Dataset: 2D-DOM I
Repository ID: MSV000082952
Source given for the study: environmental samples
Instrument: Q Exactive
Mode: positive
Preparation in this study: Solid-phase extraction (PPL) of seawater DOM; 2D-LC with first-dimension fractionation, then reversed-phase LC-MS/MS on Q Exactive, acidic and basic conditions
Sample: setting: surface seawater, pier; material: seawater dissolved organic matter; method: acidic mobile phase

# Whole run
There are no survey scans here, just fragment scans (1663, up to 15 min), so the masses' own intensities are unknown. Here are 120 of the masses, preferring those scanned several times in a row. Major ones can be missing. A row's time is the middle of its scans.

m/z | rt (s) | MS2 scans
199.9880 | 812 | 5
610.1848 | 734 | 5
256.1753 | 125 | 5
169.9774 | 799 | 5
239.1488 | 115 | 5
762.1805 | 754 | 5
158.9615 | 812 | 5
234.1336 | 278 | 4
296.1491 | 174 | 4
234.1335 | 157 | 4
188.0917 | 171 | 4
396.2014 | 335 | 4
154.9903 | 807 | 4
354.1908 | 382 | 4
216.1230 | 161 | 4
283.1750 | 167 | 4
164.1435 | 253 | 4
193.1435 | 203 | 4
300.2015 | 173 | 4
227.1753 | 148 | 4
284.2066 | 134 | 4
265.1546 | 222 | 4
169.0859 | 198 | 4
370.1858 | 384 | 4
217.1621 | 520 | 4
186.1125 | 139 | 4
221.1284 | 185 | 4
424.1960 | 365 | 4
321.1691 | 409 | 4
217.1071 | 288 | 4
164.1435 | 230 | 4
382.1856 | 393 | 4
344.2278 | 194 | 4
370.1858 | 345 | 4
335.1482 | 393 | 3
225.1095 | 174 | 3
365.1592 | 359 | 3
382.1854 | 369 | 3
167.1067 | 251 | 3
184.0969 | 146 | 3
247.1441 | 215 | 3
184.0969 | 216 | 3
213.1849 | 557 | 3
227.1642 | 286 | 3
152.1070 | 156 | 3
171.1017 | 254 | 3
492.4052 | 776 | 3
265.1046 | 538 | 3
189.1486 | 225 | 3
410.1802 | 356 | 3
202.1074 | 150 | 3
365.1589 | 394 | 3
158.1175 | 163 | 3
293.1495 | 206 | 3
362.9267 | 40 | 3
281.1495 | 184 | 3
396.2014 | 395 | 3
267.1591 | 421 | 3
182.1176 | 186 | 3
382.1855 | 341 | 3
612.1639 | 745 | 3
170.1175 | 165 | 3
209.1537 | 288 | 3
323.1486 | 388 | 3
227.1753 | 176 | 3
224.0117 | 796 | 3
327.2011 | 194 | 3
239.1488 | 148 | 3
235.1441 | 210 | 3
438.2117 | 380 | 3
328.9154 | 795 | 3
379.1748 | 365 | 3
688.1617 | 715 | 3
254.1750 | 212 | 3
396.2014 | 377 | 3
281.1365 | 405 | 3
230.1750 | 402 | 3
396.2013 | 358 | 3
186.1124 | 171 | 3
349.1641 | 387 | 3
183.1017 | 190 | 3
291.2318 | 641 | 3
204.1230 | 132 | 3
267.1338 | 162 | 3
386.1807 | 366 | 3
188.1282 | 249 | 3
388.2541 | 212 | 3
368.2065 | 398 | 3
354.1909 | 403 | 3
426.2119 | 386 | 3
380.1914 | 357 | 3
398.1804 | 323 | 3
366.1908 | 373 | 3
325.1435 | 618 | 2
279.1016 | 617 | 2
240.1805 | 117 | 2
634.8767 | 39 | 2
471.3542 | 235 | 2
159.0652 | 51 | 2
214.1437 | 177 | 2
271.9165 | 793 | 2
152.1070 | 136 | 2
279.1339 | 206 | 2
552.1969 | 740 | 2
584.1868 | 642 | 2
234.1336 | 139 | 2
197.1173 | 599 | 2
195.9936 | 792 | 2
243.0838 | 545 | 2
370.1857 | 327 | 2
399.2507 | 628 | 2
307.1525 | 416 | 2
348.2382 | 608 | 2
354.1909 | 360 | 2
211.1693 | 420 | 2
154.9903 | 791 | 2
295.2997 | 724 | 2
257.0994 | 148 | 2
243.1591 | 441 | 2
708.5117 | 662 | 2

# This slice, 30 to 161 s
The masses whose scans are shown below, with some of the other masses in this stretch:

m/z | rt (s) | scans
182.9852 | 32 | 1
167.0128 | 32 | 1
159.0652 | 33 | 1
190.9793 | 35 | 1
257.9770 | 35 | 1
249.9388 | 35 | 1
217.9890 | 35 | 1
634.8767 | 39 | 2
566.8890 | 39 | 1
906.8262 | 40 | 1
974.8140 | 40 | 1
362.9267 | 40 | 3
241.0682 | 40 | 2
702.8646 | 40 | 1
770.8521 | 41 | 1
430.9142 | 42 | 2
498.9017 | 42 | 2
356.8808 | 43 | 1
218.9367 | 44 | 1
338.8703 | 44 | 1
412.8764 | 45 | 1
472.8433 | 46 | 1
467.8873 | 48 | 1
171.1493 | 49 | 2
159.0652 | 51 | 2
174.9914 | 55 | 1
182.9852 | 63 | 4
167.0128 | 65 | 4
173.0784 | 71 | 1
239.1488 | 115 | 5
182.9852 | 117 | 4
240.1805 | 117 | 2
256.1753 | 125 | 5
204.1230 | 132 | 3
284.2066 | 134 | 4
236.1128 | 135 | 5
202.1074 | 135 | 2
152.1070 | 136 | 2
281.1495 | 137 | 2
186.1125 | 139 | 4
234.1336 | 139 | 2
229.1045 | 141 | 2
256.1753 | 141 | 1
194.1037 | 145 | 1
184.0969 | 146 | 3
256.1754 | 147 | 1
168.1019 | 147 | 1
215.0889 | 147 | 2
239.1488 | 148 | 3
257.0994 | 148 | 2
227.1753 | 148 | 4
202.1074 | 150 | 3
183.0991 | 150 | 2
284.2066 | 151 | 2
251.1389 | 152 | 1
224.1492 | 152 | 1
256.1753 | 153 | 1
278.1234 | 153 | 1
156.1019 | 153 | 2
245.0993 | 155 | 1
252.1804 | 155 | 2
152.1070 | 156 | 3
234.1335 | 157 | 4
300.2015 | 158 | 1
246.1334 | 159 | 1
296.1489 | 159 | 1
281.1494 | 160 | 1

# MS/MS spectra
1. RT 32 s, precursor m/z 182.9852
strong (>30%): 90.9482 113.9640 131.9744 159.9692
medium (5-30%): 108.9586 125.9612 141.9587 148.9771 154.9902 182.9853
Probably not a sample metabolite as such: iron adduct ion, FeC5H7N2O2+. Confidence 0.91.

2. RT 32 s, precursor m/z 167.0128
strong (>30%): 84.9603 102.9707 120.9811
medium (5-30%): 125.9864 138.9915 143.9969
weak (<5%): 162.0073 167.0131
Reads as inorganic or metal-containing ion. Confidence 0.80.

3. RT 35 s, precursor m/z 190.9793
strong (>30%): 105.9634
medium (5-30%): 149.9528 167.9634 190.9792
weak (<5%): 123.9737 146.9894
Reads as inorganic or metal-containing ion. Confidence 0.80.

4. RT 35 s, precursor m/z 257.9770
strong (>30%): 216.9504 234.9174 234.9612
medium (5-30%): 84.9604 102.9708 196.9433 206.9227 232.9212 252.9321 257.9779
Reads as inorganic or metal-containing ion. Confidence 0.80.

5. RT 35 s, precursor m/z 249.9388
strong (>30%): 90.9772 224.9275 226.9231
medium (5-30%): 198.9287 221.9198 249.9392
Reads as inorganic or metal-containing ion. Confidence 0.65.

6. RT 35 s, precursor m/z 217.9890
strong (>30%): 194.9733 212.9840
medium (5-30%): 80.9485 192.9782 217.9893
Reads as inorganic or metal-containing ion. Confidence 0.80.

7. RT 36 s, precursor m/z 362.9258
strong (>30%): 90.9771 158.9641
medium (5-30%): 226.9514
Reads as salt cluster ion. Confidence 0.94.

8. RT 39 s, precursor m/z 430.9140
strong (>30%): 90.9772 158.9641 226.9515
Reads as salt cluster ion. Confidence 0.84.

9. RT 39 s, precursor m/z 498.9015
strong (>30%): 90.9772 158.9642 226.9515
Reads as salt cluster ion. Confidence 0.96.

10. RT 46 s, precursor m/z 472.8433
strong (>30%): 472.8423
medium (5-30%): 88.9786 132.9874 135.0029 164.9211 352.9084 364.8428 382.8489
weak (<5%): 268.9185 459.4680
Reads as inorganic or metal-containing ion. Confidence 0.65.

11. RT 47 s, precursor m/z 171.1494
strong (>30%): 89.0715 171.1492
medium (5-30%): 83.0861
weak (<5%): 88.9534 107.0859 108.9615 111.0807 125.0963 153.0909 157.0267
Ion C9H19N2O+, likely [M+H]+ of C9H18N2O; structure open. Confidence 0.88.
Structure candidates for C9H18N2O [M+H]+, most likely first: 3-Cyclohexyl-1,1-dimethylurea, CN(C)C(=O)NC1CCCCC1, p=0.24; 1-Cyclohexyl-3-ethylurea, CCNC(=O)NC1CCCCC1, p=0.05; other, p=0.71
Assigned peaks: 83.0861 C6H11+ (C3H8N2O lost); 89.0715 C3H9N2O+ (C6H10 lost); 111.0807 C7H11O+ (C2H8N2 lost); 171.1492 C9H19N2O+ (precursor)

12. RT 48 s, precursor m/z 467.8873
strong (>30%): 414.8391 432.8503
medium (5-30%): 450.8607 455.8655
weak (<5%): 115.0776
Reads as inorganic or metal-containing ion. Confidence 0.80.

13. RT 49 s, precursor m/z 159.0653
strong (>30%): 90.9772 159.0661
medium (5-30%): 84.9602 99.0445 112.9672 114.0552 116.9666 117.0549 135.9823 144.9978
Ion formula C7H11O4+; adduct and structure open. A better scan would help confirm this. Much of the strong signal is not assigned to this ion.

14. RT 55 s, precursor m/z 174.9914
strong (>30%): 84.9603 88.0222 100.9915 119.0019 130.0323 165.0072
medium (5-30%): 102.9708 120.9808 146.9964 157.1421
Probably not a sample metabolite as such: calcium adduct ion, CaC4H7O5+. Confidence 0.83.

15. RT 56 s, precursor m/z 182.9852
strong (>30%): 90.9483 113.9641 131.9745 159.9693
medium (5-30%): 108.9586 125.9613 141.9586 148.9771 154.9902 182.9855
Probably not a sample metabolite as such: iron adduct ion, FeC5H7N2O2+. Confidence 0.91.

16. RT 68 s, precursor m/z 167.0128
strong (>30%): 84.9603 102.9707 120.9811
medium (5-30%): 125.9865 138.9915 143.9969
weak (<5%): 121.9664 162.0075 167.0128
Reads as inorganic or metal-containing ion. Confidence 0.80.

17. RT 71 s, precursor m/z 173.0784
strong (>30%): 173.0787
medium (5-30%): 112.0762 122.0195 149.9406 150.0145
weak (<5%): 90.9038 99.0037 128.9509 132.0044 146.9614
Best ion formula, uncertain: C6H14NaO4+. Another ion of the same compound would help confirm this.

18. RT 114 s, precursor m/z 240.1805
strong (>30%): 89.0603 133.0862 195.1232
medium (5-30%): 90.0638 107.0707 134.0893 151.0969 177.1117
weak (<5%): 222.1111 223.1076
Likely 3,6,9,12-Tetraoxatetradecan-1-ol, CCOCCOCCOCCOCCO (C10H22O5, [M+NH4]+). Confidence 0.72. Class: Organooxygen compounds.
Structure candidates for C10H22O5 [M+NH4]+, most likely first: 3,6,9,12-Tetraoxatetradecan-1-ol, CCOCCOCCOCCOCCO, p=0.72; other, p=0.28
Assigned peaks: 89.0603 C4H9O2+; 107.0707 C4H11O3+; 151.0969 C6H15O4+ (C4H11NO lost); 177.1117 C8H17O4+; 195.1232 C8H19O5+ (C2H7N lost)

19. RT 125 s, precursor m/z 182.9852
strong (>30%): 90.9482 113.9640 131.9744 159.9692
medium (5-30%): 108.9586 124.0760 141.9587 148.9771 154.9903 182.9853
Probably not a sample metabolite as such: iron adduct ion, FeC5H7N2O2+. Confidence 0.91.

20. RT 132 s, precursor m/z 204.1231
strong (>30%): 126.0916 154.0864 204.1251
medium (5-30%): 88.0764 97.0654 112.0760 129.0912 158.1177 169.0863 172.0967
Ion formula C9H18NO4+; adduct and structure open. Confidence 1.00.
Assigned peaks: 97.0654 C6H9O+; 129.0912 C7H13O2+ (C2H5NO2 lost); 154.0864 C8H12NO2+; 158.1177 C8H16NO2+ (CH2O2 lost); 169.0863 C9H13O3+ (H2O + NH3 lost); 172.0967 C8H14NO3+ (CH4O lost); 204.1251 C9H18NO4+ (precursor)

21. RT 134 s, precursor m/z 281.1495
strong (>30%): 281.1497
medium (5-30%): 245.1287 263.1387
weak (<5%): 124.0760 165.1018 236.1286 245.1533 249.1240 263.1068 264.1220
Ion formula C14H21N2O4+; adduct and structure open. Confidence 0.99.
Structure candidates for C14H20N2O4 [M+H]+, most likely first: NCCCC(NC(Cc1ccccc1)C(=O)O)C(=O)O, p=0.16; 2,5-bis(propylamino)terephthalic acid, CCCNc1cc(C(=O)O)c(NCCC)cc1C(=O)O, p=0.09; other, p=0.75
Assigned peaks: 124.0760 C7H10NO+; 165.1018 C9H13N2O+; 236.1286 C13H18NO3+ (CH3NO lost); 245.1287 C14H17N2O2+ (2 H2O lost); 249.1240 C13H17N2O3+ (CH4O lost); 263.1387 C14H19N2O3+ (H2O lost); 281.1497 C14H21N2O4+ (precursor)

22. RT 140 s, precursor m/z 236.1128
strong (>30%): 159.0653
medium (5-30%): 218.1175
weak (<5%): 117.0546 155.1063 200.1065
Likely triacetin, CC(=O)OCC(COC(C)=O)OC(C)=O (C9H14O6, [M+NH4]+). Confidence 0.81.
Structure candidates for C9H14O6 [M+NH4]+, most likely first: triacetin, CC(=O)OCC(COC(C)=O)OC(C)=O, p=0.81; 1,1-diacetyloxypropan-2-yl acetate, CC(=O)OC(C)C(OC(C)=O)OC(C)=O, p=0.04; other, p=0.15
Assigned peaks: 159.0653 C7H11O4+ (C2H7NO2 lost)

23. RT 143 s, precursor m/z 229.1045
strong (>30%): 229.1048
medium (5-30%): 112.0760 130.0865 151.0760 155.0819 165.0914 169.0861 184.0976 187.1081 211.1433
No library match. No confident formula. Small ions: 155.0819 C7H11N2O2+, 112.0760 C6H10NO+.

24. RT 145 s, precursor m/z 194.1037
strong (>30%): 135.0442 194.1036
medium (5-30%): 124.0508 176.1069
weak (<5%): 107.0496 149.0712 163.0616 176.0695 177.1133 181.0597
Ion C8H12N5O+, likely [M+H]+ of C8H11N5O; structure open.

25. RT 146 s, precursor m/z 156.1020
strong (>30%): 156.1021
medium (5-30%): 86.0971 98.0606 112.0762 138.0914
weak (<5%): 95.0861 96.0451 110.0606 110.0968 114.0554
Ion formula C8H14NO2+; adduct and structure open. Confidence 0.99.
Assigned peaks: 86.0971 C5H12N+ (C3H2O2 lost); 95.0861 C7H11+ (CH3NO2 lost); 96.0451 C5H6NO+ (C3H8O lost); 98.0606 C5H8NO+ (C3H6O lost); 110.0606 C6H8NO+ (C2H6O lost); 110.0968 C7H12N+ (CH2O2 lost); 112.0762 C6H10NO+ (C2H4O lost); 114.0554 C5H8NO2+ (C3H6 lost); 138.0914 C8H12NO+ (H2O lost); 156.1021 C8H14NO2+ (precursor)

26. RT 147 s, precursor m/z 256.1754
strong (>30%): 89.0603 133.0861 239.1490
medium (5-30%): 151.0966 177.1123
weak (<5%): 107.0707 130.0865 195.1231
C10H22O6, seen as [M+NH4]+; assigned to pentaethylene glycol, OCCOCCOCCOCCOCCO. Confidence 0.91. Class: Organooxygen compounds.
Structure candidates for C10H22O6 [M+NH4]+, most likely first: pentaethylene glycol, OCCOCCOCCOCCOCCO, p=0.91; other, p=0.09
Assigned peaks: 89.0603 C4H9O2+; 133.0861 C6H13O3+; 151.0966 C6H15O4+; 177.1123 C8H17O4+; 195.1231 C8H19O5+ (C2H7NO lost); 239.1490 C10H23O6+ (NH3 lost)

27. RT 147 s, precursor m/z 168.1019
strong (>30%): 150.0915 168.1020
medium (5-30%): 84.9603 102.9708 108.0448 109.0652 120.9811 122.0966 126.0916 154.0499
Ion C9H14NO2+, likely [M+H]+ of C9H13NO2; structure open. Confidence 0.75.
Assigned peaks: 108.0448 C6H6NO+ (C3H8O lost); 109.0652 C7H9O+ (C2H5NO lost); 122.0966 C8H12N+ (CH2O2 lost); 126.0916 C7H12NO+ (C2H2O lost); 150.0915 C9H12NO+ (H2O lost); 168.1020 C9H14NO2+ (precursor)

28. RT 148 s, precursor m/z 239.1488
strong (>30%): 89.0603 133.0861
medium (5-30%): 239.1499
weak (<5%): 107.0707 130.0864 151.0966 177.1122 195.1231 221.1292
Appears at about the same time as scan 26, and the two masses fit one molecule, C10H22O6, as [M+NH4]+ there and [M+H]+ here. That would make the ion C10H23O6+.
Assigned peaks: 89.0603 C4H9O2+; 133.0861 C6H13O3+; 177.1122 C8H17O4+ (C2H6O2 lost); 239.1499 C10H23O6+ (precursor)

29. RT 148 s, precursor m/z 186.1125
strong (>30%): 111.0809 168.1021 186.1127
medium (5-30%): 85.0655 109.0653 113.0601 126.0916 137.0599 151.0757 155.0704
Ion formula C9H16NO3+; adduct and structure open. Confidence 1.00.
Assigned peaks: 85.0655 C5H9O+; 109.0653 C7H9O+ (C2H7NO2 lost); 111.0809 C7H11O+ (C2H5NO2 lost); 113.0601 C6H9O2+ (C3H7NO lost); 126.0916 C7H12NO+ (C2H4O2 lost); 137.0599 C8H9O2+; 151.0757 C9H11O2+ (H2O + NH3 lost); 155.0704 C8H11O3+ (CH5N lost); 168.1021 C9H14NO2+ (H2O lost); 186.1127 C9H16NO3+ (precursor)

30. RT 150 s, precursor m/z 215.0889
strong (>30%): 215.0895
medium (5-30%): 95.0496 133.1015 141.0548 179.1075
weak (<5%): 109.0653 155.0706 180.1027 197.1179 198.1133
Best ion formula, uncertain: C8H16NaO5+. Confidence 0.88.
Assigned peaks: 95.0496 C6H7O+; 109.0653 C7H9O+; 141.0548 C7H9O3+; 155.0706 C8H11O3+; 215.0895 C8H16NaO5+ (precursor)

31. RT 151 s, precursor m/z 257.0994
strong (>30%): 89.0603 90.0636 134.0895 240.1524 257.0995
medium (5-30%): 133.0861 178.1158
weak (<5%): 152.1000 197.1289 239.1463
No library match. No confident formula. Small ions: 133.0861 C6H13O3+, 89.0603 C4H9O2+. Commonly read as 133.0861 (polyethylene glycol unit), 89.0603 (polyethylene glycol unit), though other structures fit.

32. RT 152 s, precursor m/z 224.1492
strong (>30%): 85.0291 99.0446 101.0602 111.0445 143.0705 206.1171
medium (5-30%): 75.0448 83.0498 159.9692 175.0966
Ion C9H22NO5+, likely [M+NH4]+ of C9H18O5; structure open. Confidence 0.98. Class: Organooxygen compounds.
Assigned peaks: 75.0448 C3H7O2+; 83.0498 C5H7O+; 85.0291 C4H5O2+; 99.0446 C5H7O2+; 101.0602 C5H9O2+; 111.0445 C6H7O2+; 143.0705 C7H11O3+; 175.0966 C8H15O4+

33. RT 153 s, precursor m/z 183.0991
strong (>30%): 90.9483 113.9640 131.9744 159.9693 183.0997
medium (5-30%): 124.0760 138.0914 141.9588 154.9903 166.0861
Reads as inorganic or metal-containing ion. Confidence 0.80.

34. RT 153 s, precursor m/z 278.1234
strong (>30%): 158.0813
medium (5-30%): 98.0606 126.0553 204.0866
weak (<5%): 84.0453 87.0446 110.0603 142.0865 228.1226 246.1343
Ion C11H20NO7+, likely [M+H]+ of C11H19NO7; structure open. Confidence 0.95. Class: Carboxylic acids and derivatives.
Assigned peaks: 98.0606 C5H8NO+; 126.0553 C6H8NO2+; 158.0813 C7H12NO3+; 204.0866 C8H14NO5+ (C3H6O2 lost)

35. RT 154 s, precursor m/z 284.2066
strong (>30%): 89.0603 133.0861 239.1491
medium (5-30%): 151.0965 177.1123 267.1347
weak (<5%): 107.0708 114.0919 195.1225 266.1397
Tentatively 3,6,9,12,15-Pentaoxaheptadecan-1-ol, CCOCCOCCOCCOCCOCCO (C12H26O6, [M+NH4]+). Confidence 0.54. Class: Organooxygen compounds.
Structure candidates for C12H26O6 [M+NH4]+, most likely first: 3,6,9,12,15-Pentaoxaheptadecan-1-ol, CCOCCOCCOCCOCCOCCO, p=0.54; other, p=0.46
Assigned peaks: 89.0603 C4H9O2+; 133.0861 C6H13O3+; 151.0965 C6H15O4+; 239.1491 C10H23O6+ (C2H7N lost)

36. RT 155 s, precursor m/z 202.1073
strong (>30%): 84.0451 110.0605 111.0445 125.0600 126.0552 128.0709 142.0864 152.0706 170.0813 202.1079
Ion formula C9H16NO4+; adduct and structure open. Possibly formed in the source. Confidence 1.00.
Assigned peaks: 84.0451 C4H6NO+; 110.0605 C6H8NO+ (C3H8O3 lost); 111.0445 C6H7O2+ (C3H9NO2 lost); 125.0600 C7H9O2+ (C2H7NO2 lost); 126.0552 C6H8NO2+ (C3H8O2 lost); 128.0709 C6H10NO2+ (C3H6O2 lost); 142.0864 C7H12NO2+ (C2H4O2 lost); 152.0706 C8H10NO2+; 170.0813 C8H12NO3+ (CH4O lost); 202.1079 C9H16NO4+ (precursor)

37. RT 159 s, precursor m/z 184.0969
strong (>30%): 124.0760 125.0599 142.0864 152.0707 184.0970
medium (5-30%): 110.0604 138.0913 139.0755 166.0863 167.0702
Ion formula C9H14NO3+; adduct and structure open. Confidence 0.99.
Assigned peaks: 110.0604 C6H8NO+ (C3H6O2 lost); 124.0760 C7H10NO+ (C2H4O2 lost); 125.0599 C7H9O2+ (C2H5NO lost); 138.0913 C8H12NO+ (CH2O2 lost); 139.0755 C8H11O2+ (CH3NO lost); 142.0864 C7H12NO2+ (C2H2O lost); 152.0707 C8H10NO2+ (CH4O lost); 166.0863 C9H12NO2+ (H2O lost); 167.0702 C9H11O3+ (NH3 lost); 184.0970 C9H14NO3+ (precursor)

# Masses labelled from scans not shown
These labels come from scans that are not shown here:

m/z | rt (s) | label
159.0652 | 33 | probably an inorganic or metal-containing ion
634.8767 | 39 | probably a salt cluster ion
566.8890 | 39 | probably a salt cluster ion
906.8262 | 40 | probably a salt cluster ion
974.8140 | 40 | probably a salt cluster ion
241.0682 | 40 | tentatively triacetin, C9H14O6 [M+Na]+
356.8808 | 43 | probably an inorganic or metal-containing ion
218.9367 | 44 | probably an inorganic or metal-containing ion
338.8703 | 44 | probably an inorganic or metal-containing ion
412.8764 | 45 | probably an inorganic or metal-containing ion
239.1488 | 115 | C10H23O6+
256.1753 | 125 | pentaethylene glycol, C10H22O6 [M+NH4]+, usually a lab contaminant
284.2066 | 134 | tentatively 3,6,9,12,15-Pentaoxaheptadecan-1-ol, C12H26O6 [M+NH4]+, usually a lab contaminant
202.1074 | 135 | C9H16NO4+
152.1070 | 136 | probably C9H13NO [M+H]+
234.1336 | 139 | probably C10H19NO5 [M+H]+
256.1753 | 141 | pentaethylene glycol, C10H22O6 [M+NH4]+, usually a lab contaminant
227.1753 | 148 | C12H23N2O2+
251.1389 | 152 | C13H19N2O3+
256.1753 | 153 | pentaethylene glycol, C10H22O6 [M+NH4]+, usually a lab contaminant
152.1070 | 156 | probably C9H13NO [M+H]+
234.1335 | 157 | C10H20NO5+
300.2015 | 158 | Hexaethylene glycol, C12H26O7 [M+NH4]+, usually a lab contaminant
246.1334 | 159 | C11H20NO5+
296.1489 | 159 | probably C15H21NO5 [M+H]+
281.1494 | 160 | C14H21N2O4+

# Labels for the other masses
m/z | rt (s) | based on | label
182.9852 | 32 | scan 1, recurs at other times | probably an iron adduct ion (perhaps background, or a peak's tail)
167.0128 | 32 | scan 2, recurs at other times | probably an inorganic or metal-containing ion (perhaps background, or a peak's tail)
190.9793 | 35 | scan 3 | probably an inorganic or metal-containing ion
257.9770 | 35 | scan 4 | probably an inorganic or metal-containing ion
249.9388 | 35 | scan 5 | probably an inorganic or metal-containing ion
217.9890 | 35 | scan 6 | probably an inorganic or metal-containing ion
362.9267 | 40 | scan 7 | probably a salt cluster ion
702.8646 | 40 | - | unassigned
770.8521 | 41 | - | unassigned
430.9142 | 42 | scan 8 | probably a salt cluster ion
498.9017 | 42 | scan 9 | probably a salt cluster ion
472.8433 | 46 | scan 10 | probably an inorganic or metal-containing ion
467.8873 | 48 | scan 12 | probably an inorganic or metal-containing ion
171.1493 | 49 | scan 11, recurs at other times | probably C9H18N2O [M+H]+ (perhaps background, or a peak's tail)
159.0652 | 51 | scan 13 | probably C7H11O4+ (the spectrum may be mixed)
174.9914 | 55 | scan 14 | probably a calcium adduct ion
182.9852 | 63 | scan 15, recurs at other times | probably an iron adduct ion (perhaps background, or a peak's tail)
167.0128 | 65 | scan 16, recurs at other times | probably an inorganic or metal-containing ion (perhaps background, or a peak's tail)
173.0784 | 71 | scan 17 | tentatively C6H14NaO4+
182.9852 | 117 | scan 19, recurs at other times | probably an iron adduct ion (perhaps background, or a peak's tail)
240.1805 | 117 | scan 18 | likely 3,6,9,12-Tetraoxatetradecan-1-ol, C10H22O5 [M+NH4]+, usually a lab contaminant
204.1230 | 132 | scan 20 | C9H18NO4+
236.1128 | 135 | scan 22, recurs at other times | likely triacetin, C9H14O6 [M+NH4]+ (perhaps background, or a peak's tail)
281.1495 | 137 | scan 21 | C14H21N2O4+
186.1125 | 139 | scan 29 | C9H16NO3+
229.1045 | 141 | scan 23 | unassigned
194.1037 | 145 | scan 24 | probably C8H11N5O [M+H]+
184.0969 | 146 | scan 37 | C9H14NO3+
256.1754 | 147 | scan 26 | pentaethylene glycol, C10H22O6 [M+NH4]+, usually a lab contaminant
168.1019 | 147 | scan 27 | probably C9H13NO2 [M+H]+
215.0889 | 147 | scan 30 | tentatively C8H16NaO5+
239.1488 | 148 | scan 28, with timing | probably [M+H]+ of the molecule that gives 256.1754 (pentaethylene glycol), usually a lab contaminant
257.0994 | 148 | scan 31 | unassigned
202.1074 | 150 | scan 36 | C9H16NO4+
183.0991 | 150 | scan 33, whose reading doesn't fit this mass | unassigned
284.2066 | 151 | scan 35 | tentatively 3,6,9,12,15-Pentaoxaheptadecan-1-ol, C12H26O6 [M+NH4]+, usually a lab contaminant
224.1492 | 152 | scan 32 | probably C9H18O5 [M+NH4]+
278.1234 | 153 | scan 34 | probably C11H19NO7 [M+H]+
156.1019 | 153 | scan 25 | C8H14NO2+
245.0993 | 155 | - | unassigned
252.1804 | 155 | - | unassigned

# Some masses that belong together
- At 147 s, 2 masses probably come from one molecule, pentaethylene glycol (C10H22O6), usually a lab contaminant: 256.1754 [M+NH4]+ and 239.1488 [M+H]+.